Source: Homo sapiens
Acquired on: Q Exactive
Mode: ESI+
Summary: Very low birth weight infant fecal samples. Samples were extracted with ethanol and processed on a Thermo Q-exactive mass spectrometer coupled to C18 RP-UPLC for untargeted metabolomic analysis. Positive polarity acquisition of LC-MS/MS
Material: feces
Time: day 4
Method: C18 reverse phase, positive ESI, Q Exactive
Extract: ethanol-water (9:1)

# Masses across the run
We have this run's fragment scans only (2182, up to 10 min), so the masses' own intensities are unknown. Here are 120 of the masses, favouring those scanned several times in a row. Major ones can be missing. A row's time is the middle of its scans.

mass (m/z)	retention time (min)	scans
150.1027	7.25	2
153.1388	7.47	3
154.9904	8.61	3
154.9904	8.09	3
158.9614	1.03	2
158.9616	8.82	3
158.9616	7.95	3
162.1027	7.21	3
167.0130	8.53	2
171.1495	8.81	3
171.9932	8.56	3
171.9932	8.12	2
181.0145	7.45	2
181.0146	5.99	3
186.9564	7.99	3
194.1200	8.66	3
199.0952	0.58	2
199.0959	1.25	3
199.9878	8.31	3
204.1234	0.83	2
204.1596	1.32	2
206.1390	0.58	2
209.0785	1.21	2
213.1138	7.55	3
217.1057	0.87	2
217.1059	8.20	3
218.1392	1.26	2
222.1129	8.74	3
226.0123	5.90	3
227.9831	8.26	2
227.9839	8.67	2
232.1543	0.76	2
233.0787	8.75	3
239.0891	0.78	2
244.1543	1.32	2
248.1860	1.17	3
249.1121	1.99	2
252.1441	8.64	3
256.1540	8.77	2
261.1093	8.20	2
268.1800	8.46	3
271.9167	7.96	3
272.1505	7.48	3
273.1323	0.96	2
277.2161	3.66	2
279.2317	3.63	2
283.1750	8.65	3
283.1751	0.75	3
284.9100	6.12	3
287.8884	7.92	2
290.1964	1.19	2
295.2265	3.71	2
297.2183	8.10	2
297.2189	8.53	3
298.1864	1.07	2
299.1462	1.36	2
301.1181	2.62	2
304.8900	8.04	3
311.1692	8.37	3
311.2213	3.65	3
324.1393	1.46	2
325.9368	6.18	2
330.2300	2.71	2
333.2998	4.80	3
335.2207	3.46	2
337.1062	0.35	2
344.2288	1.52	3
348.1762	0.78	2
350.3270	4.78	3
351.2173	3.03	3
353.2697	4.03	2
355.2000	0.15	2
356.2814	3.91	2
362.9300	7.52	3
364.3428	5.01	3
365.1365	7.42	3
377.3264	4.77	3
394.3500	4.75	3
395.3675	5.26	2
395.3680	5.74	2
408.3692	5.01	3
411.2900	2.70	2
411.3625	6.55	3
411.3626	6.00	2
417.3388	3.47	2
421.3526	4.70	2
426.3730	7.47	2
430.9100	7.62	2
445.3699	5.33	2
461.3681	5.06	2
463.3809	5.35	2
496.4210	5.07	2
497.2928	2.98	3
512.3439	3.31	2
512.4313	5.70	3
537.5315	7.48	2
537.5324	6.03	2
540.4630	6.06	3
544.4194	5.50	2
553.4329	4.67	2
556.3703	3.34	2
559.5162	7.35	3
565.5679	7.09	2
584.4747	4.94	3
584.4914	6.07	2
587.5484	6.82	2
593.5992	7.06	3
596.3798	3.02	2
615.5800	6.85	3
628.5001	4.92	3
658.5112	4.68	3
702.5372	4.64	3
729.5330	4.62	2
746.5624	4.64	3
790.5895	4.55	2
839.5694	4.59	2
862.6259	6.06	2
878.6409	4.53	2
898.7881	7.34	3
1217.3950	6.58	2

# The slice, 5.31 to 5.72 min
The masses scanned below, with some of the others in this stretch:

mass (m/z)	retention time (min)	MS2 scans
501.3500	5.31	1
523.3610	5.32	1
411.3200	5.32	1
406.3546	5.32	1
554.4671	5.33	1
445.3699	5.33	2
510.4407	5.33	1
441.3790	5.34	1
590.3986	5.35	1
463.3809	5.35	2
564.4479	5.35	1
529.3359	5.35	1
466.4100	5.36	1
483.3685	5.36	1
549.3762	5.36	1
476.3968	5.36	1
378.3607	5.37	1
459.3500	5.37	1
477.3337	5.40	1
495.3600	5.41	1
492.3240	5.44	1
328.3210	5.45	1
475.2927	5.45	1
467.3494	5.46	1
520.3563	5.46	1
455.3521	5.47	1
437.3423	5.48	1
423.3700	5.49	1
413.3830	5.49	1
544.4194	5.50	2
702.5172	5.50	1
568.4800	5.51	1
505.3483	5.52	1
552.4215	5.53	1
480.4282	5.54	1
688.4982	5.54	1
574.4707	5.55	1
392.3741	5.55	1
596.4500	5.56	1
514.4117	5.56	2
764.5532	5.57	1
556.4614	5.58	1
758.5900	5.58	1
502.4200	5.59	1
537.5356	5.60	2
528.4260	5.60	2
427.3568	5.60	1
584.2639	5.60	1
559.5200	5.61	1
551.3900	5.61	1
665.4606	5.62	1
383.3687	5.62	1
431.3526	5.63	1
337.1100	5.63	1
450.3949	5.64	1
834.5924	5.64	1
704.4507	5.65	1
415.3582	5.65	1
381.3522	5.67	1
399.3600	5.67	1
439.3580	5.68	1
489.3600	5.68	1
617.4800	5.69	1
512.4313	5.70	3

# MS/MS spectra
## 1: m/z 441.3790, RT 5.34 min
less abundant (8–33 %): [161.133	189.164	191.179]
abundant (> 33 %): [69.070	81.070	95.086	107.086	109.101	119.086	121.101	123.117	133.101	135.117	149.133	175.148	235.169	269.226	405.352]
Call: Low-mass fragments fit 161.133 C12H17+, 149.133 C11H17+, 135.117 C10H15+, 133.101 C10H13+, 123.117 C9H15+, 121.101 C9H13+, 119.086 C9H11+, 109.101 C8H13+, 107.086 C8H11+, 95.086 C7H11+, 81.070 C6H9+, 69.070 C5H9+. No confident formula. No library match.

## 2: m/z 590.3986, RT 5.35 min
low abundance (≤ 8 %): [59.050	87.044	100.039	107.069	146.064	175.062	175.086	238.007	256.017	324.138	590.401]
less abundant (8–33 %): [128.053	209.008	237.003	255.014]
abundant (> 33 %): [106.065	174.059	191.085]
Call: Ion C33H56N3O4S+, likely [M+H]+ of C33H55N3O4S; structure open. Class: Carboxylic acids and derivatives.
Ranked candidates for C33H55N3O4S [M+H]+: CCCCCCCCCCCCCCCCCC(=O)NC(C(=O)NCC1NC(C(=O)O)C(C)(C)S1)c1ccccc1 (in silico), p=22% | none of these, p=78%
Fragment ions: 590.401 C33H56N3O4S+ (precursor) | 175.086 C10H11N2O+ | 174.059 C7H12NO2S+ | 146.064 C6H12NOS+ | 128.053 C6H10NS+ | 106.065 C7H8N+ | 100.039 C4H6NO2+ | 87.044 C4H7O2+ | 59.050 C3H7O+

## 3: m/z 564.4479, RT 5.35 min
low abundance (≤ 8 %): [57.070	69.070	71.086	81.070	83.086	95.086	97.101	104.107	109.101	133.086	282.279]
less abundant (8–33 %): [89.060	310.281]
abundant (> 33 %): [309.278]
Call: Tentatively CCCCCCCCC=CCCCCCCCC(=O)OCCOCCOCCOCCOCCOCCO or a related isomer (C30H58O8, [M+NH4]+). Class: Fatty Acyls.
Fragment ions: 309.278 C20H37O2+ | 57.070 C4H9+

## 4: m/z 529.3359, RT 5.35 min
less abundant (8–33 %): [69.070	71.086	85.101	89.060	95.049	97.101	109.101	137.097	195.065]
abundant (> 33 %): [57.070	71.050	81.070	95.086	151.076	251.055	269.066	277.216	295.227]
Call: Low-mass fragments fit 137.097 C9H13O+, 109.101 C8H13+, 97.101 C7H13+, 95.086 C7H11+, 89.060 C4H9O2+, 85.101 C6H13+, 81.070 C6H9+, 71.086 C5H11+, 71.050 C4H7O+, 69.070 C5H9+, 57.070 C4H9+. No confident formula. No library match.

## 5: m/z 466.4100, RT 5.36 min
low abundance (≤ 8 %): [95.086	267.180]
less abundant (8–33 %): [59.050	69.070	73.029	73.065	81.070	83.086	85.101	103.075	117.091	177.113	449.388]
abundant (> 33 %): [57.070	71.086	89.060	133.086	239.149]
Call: Tentatively CCCCCCCCCCCCCCCOCCOCCOCCOCCOCCO or a related isomer (C25H52O6, [M+NH4]+). Class: Organooxygen compounds.
Fragment ions: 267.180 C12H27O6+ | 239.149 C10H23O6+ | 117.091 C6H13O2+ | 103.075 C5H11O2+ | 95.086 C7H11+ | 85.101 C6H13+ | 83.086 C6H11+ | 81.070 C6H9+ | 73.065 C4H9O+ | 73.029 C3H5O2+ | 71.086 C5H11+ | 69.070 C5H9+ | 59.050 C3H7O+ | 57.070 C4H9+

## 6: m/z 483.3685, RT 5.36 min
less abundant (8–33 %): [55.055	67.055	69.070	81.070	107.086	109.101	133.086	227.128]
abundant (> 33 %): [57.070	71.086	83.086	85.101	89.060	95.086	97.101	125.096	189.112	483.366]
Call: Tentative composition C28H51O6+. May be an in-source fragment.
Fragment ions: 483.366 C28H51O6+ (precursor) | 227.128 C12H19O4+ | 189.112 C9H17O4+ | 125.096 C8H13O+ | 109.101 C8H13+ | 107.086 C8H11+ | 97.101 C7H13+ | 95.086 C7H11+ | 85.101 C6H13+ | 83.086 C6H11+ | 81.070 C6H9+ | 71.086 C5H11+ | 69.070 C5H9+ | 67.055 C5H7+ | 57.070 C4H9+ | 55.055 C4H7+

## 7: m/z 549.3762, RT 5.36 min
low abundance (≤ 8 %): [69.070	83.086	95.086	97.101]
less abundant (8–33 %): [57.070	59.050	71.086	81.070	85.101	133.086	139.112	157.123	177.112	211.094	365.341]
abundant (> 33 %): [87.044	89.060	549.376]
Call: Tentative composition C30H54NaO7+.
Fragment ions: 549.376 C30H54NaO7+ (precursor) | 211.094 C9H16NaO4+ | 157.123 C9H17O2+ | 139.112 C9H15O+ | 97.101 C7H13+ | 95.086 C7H11+ | 87.044 C4H7O2+ | 85.101 C6H13+ | 83.086 C6H11+ | 81.070 C6H9+ | 71.086 C5H11+ | 69.070 C5H9+ | 59.050 C3H7O+ | 57.070 C4H9+

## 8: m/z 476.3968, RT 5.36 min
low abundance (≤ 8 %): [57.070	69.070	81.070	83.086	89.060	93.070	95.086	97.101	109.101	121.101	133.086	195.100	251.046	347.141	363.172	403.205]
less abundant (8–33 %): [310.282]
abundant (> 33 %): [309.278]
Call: Composition C26H54NO6+; not identified further. Some main peaks are unassigned, so the spectrum may be mixed.

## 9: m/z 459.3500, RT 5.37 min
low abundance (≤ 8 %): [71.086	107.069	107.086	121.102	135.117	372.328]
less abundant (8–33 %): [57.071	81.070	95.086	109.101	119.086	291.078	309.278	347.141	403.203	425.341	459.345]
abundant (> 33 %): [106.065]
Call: Low-mass fragments fit 135.117 C10H15+, 121.102 C9H13+, 119.086 C9H11+, 109.101 C8H13+, 107.086 C8H11+, 106.065 C7H8N+, 95.086 C7H11+, 81.070 C6H9+, 71.086 C5H11+, 57.071 C4H9+. No confident formula. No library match.

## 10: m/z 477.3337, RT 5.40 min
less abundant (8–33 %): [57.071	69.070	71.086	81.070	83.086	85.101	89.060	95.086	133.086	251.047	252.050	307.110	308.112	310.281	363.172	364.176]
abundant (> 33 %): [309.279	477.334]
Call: Composition C30H46NaO3+; not identified further. Another ion of the same compound would help confirm this.
Fragment ions: 477.334 C30H46NaO3+ (precursor) | 95.086 C7H11+ | 85.101 C6H13+ | 83.086 C6H11+ | 81.070 C6H9+ | 71.086 C5H11+ | 69.070 C5H9+ | 57.071 C4H9+

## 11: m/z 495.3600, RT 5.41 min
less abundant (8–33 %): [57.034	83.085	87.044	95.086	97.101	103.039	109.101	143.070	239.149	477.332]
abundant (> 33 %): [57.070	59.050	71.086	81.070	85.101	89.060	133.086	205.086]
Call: Low-mass fragments fit 109.101 C8H13+, 103.039 C4H7O3+, 97.101 C7H13+, 95.086 C7H11+, 89.060 C4H9O2+, 87.044 C4H7O2+, 85.101 C6H13+, 83.085 C6H11+, 81.070 C6H9+, 71.086 C5H11+, 59.050 C3H7O+, 57.070 C4H9+, 57.034 C3H5O+. No confident formula. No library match.

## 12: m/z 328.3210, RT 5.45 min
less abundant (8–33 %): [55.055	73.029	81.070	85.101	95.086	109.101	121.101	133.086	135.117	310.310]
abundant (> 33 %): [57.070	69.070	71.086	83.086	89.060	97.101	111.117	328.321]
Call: Composition C20H42NO2+; not identified further. Class: Fatty Acyls.
Fragment ions: 328.321 C20H42NO2+ (precursor) | 310.310 C20H40NO+ loss of H2O | 135.117 C10H15+ | 121.101 C9H13+ | 111.117 C8H15+ | 109.101 C8H13+ | 97.101 C7H13+ | 95.086 C7H11+ | 85.101 C6H13+ | 83.086 C6H11+ | 81.070 C6H9+ | 73.029 C3H5O2+ | 71.086 C5H11+ | 69.070 C5H9+ | 57.070 C4H9+ | 55.055 C4H7+

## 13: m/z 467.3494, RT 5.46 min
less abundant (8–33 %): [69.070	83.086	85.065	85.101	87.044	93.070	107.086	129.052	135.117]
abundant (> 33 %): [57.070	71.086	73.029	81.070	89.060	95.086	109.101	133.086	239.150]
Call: Composition C29H48NaO3+; not identified further. Another ion of the same compound would help confirm this.
Fragment ions: 135.117 C10H15+ | 129.052 C4H10NaO3+ | 109.101 C8H13+ | 107.086 C8H11+ | 95.086 C7H11+ | 93.070 C7H9+ | 87.044 C4H7O2+ | 85.101 C6H13+ | 85.065 C5H9O+ | 83.086 C6H11+ | 81.070 C6H9+ | 73.029 C3H5O2+ | 71.086 C5H11+ | 69.070 C5H9+ | 57.070 C4H9+

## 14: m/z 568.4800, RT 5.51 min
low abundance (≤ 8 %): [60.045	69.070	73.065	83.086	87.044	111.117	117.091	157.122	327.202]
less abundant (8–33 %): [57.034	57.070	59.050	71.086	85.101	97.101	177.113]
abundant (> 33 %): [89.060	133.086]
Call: Composition C30H66NO8+; not identified further.
Fragment ions: 327.202 C14H31O8+ | 157.122 C9H17O2+ | 117.091 C6H13O2+ | 111.117 C8H15+ | 97.101 C7H13+ | 87.044 C4H7O2+ | 85.101 C6H13+ | 83.086 C6H11+ | 73.065 C4H9O+ | 71.086 C5H11+ | 69.070 C5H9+ | 59.050 C3H7O+ | 57.070 C4H9+ | 57.034 C3H5O+

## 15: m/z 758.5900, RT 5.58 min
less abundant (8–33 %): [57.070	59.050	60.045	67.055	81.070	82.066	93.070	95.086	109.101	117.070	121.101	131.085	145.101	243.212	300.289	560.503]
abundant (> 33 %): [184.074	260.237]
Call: Low-mass fragments fit 145.101 C11H13+, 131.085 C10H11+, 121.101 C9H13+, 117.070 C9H9+, 109.101 C8H13+, 95.086 C7H11+, 93.070 C7H9+, 82.066 C5H8N+, 81.070 C6H9+, 67.055 C5H7+, 60.045 C2H6NO+, 59.050 C3H7O+, 57.070 C4H9+. No confident formula. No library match.

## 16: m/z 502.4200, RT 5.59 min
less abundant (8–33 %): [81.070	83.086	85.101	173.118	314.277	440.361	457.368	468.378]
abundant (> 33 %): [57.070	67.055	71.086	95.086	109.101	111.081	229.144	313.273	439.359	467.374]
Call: Low-mass fragments fit 109.101 C8H13+, 95.086 C7H11+, 85.101 C6H13+, 83.086 C6H11+, 81.070 C6H9+, 71.086 C5H11+, 67.055 C5H7+, 57.070 C4H9+. No confident formula. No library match.

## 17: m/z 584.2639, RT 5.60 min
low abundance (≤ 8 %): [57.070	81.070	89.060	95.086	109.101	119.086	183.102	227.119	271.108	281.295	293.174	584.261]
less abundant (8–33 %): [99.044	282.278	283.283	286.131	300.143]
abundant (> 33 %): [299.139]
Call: Low-mass fragments fit 95.086 C7H11+, 89.060 C4H9O2+, 81.070 C6H9+. No confident formula. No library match.

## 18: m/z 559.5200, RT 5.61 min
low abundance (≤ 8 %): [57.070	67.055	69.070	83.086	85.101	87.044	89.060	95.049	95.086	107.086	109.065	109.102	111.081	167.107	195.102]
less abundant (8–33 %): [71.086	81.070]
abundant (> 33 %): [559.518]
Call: Tentative composition C34H68N2NaO2+. Another ion of the same compound would help confirm this.
Fragment ions: 559.518 C34H68N2NaO2+ (precursor) | 167.107 C10H15O2+ | 111.081 C7H11O+ | 109.102 C8H13+ | 109.065 C7H9O+ | 107.086 C8H11+ | 95.086 C7H11+ | 95.049 C6H7O+ | 87.044 C4H7O2+ | 85.101 C6H13+ | 83.086 C6H11+ | 81.070 C6H9+ | 71.086 C5H11+ | 69.070 C5H9+ | 67.055 C5H7+ | 57.070 C4H9+

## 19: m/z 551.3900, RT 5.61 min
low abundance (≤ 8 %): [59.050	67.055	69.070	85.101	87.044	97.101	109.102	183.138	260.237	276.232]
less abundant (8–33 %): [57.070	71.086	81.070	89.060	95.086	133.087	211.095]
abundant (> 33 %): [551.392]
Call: Low-mass fragments fit 133.087 C6H13O3+, 109.102 C8H13+, 97.101 C7H13+, 95.086 C7H11+, 89.060 C4H9O2+, 87.044 C4H7O2+, 85.101 C6H13+, 81.070 C6H9+, 71.086 C5H11+, 69.070 C5H9+, 67.055 C5H7+, 59.050 C3H7O+, 57.070 C4H9+. Formula candidates: C27H55N2O9+ 0.15. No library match.

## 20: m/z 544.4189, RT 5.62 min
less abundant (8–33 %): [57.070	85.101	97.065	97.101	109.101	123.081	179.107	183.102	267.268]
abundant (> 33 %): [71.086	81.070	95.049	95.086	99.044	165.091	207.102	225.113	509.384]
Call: Ion C30H58NO7+, likely [M+NH4]+ of C30H54O7; structure open.
Fragment ions: 509.384 C30H53O6+ loss of H2O + NH3 | 267.268 C18H35O+ | 225.113 C12H17O4+ | 207.102 C12H15O3+ | 183.102 C10H15O3+ | 179.107 C11H15O2+ | 165.091 C10H13O2+ | 123.081 C8H11O+ | 109.101 C8H13+ | 99.044 C5H7O2+ | 97.101 C7H13+ | 97.065 C6H9O+ | 95.086 C7H11+ | 95.049 C6H7O+ | 85.101 C6H13+ | 81.070 C6H9+ | 71.086 C5H11+ | 57.070 C4H9+

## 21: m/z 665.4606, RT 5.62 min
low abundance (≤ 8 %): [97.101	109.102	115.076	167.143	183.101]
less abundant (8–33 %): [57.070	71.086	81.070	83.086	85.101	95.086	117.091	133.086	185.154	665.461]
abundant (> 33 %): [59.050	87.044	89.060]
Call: Tentative composition C36H66NaO9+.
Fragment ions: 665.461 C36H66NaO9+ (precursor) | 185.154 C11H21O2+ | 183.101 C10H15O3+ | 167.143 C11H19O+ | 117.091 C6H13O2+ | 115.076 C6H11O2+ | 109.102 C8H13+ | 97.101 C7H13+ | 95.086 C7H11+ | 87.044 C4H7O2+ | 85.101 C6H13+ | 83.086 C6H11+ | 81.070 C6H9+ | 71.086 C5H11+ | 59.050 C3H7O+ | 57.070 C4H9+

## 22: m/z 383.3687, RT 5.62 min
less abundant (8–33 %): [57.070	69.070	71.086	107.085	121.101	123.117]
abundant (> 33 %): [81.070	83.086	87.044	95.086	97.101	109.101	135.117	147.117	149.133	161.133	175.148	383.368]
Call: Composition C28H47+; not identified further. Class: Steroids and steroid derivatives.
Ranked candidates: Campesterol, CC(C)C(C)CCC(C)C1CCC2C3CC=C4CC(O)CCC4(C)C3CCC12C as [M+H-H2O]+, p=26% | 6alpha-hydroxycampestanol, CC(C)C(C)CCC(C)C1CCC2C3CC(O)C4CC(O)CCC4(C)C3CCC12C as [M+H-2H2O]+, p=4% | none of these, p=70%
Fragment ions: 383.368 C28H47+ (precursor) | 175.148 C13H19+ | 161.133 C12H17+ | 149.133 C11H17+ | 147.117 C11H15+ | 135.117 C10H15+ | 123.117 C9H15+ | 121.101 C9H13+ | 109.101 C8H13+ | 107.085 C8H11+ | 97.101 C7H13+ | 95.086 C7H11+ | 83.086 C6H11+ | 81.070 C6H9+ | 71.086 C5H11+ | 69.070 C5H9+ | 57.070 C4H9+

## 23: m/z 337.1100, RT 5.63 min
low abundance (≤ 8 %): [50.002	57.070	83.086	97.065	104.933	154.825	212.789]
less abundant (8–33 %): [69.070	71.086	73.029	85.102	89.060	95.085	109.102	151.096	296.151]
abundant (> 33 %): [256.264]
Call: Low-mass fragments fit 109.102 C8H13+, 95.085 C7H11+, 89.060 C4H9O2+, 85.102 C6H13+, 83.086 C6H11+, 73.029 C3H5O2+, 71.086 C5H11+, 69.070 C5H9+, 57.070 C4H9+. No confident formula. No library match.

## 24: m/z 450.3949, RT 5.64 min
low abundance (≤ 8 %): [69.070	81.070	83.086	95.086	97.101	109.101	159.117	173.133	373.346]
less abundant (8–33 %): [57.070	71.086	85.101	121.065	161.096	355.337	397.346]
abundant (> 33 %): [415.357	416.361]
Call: Ion C28H52NO3+, likely [M+NH4]+ of C28H48O3; structure open.
Fragment ions: 415.357 C28H47O2+ loss of H2O + NH3 | 397.346 C28H45O+ loss of 2 H2O + NH3 | 373.346 C26H45O+ loss of C2H7NO2 | 355.337 C26H43+ | 173.133 C13H17+ | 161.096 C11H13O+ | 159.117 C12H15+ | 121.065 C8H9O+ | 109.101 C8H13+ | 97.101 C7H13+ | 95.086 C7H11+ | 85.101 C6H13+ | 83.086 C6H11+ | 81.070 C6H9+ | 71.086 C5H11+ | 69.070 C5H9+ | 57.070 C4H9+

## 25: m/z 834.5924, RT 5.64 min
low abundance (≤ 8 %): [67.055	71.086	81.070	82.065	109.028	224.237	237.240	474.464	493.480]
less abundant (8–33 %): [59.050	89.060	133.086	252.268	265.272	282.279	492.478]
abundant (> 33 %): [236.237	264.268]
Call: Ion C44H84NO13+, likely [M+H]+ of C44H83NO13; structure open. Class: Sphingolipids.
Fragment ions: 492.478 C32H62NO2+ | 282.279 C18H36NO+ | 264.268 C18H34N+ | 252.268 C17H34N+ | 236.237 C16H30N+ | 224.237 C15H30N+ | 82.065 C5H8N+ | 71.086 C5H11+ | 59.050 C3H7O+

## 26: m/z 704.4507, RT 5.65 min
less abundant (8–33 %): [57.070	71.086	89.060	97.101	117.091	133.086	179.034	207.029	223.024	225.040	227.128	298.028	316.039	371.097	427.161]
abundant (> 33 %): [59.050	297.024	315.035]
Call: Low-mass fragments fit 97.101 C7H13+, 89.060 C4H9O2+, 71.086 C5H11+, 59.050 C3H7O+, 57.070 C4H9+. Formula candidates: C36H67NO10P+ 0.49. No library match.

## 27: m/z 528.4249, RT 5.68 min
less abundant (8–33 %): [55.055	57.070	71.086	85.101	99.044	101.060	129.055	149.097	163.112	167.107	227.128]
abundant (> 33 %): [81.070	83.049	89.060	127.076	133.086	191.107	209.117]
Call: Ion C30H58NO6+, likely [M+NH4]+ of C30H54O6; structure open.
Fragment ions: 227.128 C12H19O4+ | 209.117 C12H17O3+ | 191.107 C12H15O2+ | 167.107 C10H15O2+ | 163.112 C11H15O+ | 149.097 C10H13O+ | 129.055 C6H9O3+ | 127.076 C7H11O2+ | 101.060 C5H9O2+ | 99.044 C5H7O2+ | 85.101 C6H13+ | 83.049 C5H7O+ | 81.070 C6H9+ | 71.086 C5H11+ | 57.070 C4H9+ | 55.055 C4H7+

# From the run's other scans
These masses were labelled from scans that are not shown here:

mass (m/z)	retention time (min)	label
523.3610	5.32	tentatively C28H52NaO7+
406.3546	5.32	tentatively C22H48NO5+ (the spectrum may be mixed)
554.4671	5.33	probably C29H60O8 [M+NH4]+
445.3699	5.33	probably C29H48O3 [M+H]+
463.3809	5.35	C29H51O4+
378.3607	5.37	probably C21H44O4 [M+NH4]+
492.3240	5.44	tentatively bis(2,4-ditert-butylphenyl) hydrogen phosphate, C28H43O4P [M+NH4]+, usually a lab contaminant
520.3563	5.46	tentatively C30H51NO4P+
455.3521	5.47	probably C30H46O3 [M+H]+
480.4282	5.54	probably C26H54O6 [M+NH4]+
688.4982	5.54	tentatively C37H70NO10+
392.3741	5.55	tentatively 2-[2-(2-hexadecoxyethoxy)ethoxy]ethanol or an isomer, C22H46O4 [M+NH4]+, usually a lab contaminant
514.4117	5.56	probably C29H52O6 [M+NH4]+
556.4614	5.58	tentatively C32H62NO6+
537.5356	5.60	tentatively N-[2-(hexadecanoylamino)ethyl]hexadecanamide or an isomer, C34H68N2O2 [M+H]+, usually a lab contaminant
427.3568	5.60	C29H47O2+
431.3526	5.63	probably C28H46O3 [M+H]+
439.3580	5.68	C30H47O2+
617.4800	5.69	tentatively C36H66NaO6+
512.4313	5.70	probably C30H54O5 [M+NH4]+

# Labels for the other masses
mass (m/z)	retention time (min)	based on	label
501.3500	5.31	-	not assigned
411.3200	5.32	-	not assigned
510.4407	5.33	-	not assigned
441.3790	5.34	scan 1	not assigned
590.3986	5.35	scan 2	probably C33H55N3O4S [M+H]+
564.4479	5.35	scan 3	tentatively CCCCCCCCC=CCCCCCCCC(=O)OCCOCCOCCOCCOCCOCCO or an isomer, C30H58O8 [M+NH4]+, usually a lab contaminant
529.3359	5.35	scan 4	not assigned
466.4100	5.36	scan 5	tentatively CCCCCCCCCCCCCCCOCCOCCOCCOCCOCCO or an isomer, C25H52O6 [M+NH4]+, usually a lab contaminant
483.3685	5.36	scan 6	tentatively C28H51O6+
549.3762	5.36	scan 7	tentatively C30H54NaO7+
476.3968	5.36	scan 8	probably C26H54NO6+ (the spectrum may be mixed)
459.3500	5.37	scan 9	not assigned
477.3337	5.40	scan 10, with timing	probably [M+Na]+ of the molecule that gives 455.3521 (C30H46O3)
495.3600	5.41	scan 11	not assigned
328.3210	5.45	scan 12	C20H42NO2+
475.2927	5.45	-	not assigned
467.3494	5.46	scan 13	probably C29H48NaO3+
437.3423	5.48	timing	probably [M+H-H2O]+ of the molecule that gives 455.3521 (C30H46O3)
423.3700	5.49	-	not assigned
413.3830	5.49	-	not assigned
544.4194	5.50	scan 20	probably C30H54O7 [M+NH4]+
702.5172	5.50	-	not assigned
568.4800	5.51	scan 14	C30H66NO8+
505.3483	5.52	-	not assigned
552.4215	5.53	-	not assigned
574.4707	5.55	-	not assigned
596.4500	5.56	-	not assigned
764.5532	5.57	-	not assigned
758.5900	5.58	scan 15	not assigned
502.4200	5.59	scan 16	not assigned
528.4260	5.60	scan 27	probably C30H54O6 [M+NH4]+
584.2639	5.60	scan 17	not assigned
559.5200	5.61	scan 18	tentatively C34H68N2NaO2+
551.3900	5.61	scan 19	not assigned
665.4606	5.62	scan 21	tentatively C36H66NaO9+
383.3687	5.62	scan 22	C28H47+
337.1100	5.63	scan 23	not assigned
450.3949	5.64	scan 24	probably C28H48O3 [M+NH4]+
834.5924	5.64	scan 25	probably C44H83NO13 [M+H]+
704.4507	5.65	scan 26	not assigned
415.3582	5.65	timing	probably [M+H-H2O]+ of the molecule that gives 450.3949 (C28H48O3)
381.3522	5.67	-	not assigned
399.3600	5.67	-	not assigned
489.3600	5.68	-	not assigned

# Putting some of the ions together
- At 5.47 min, 3 masses probably come from one molecule, C30H46O3: 455.3521 [M+H]+, 477.3337 [M+Na]+ and 437.3423 [M+H-H2O]+.
- At 5.64 min, 2 masses probably come from one molecule, C28H48O3: 450.3949 [M+NH4]+ and 415.3582 [M+H-H2O]+.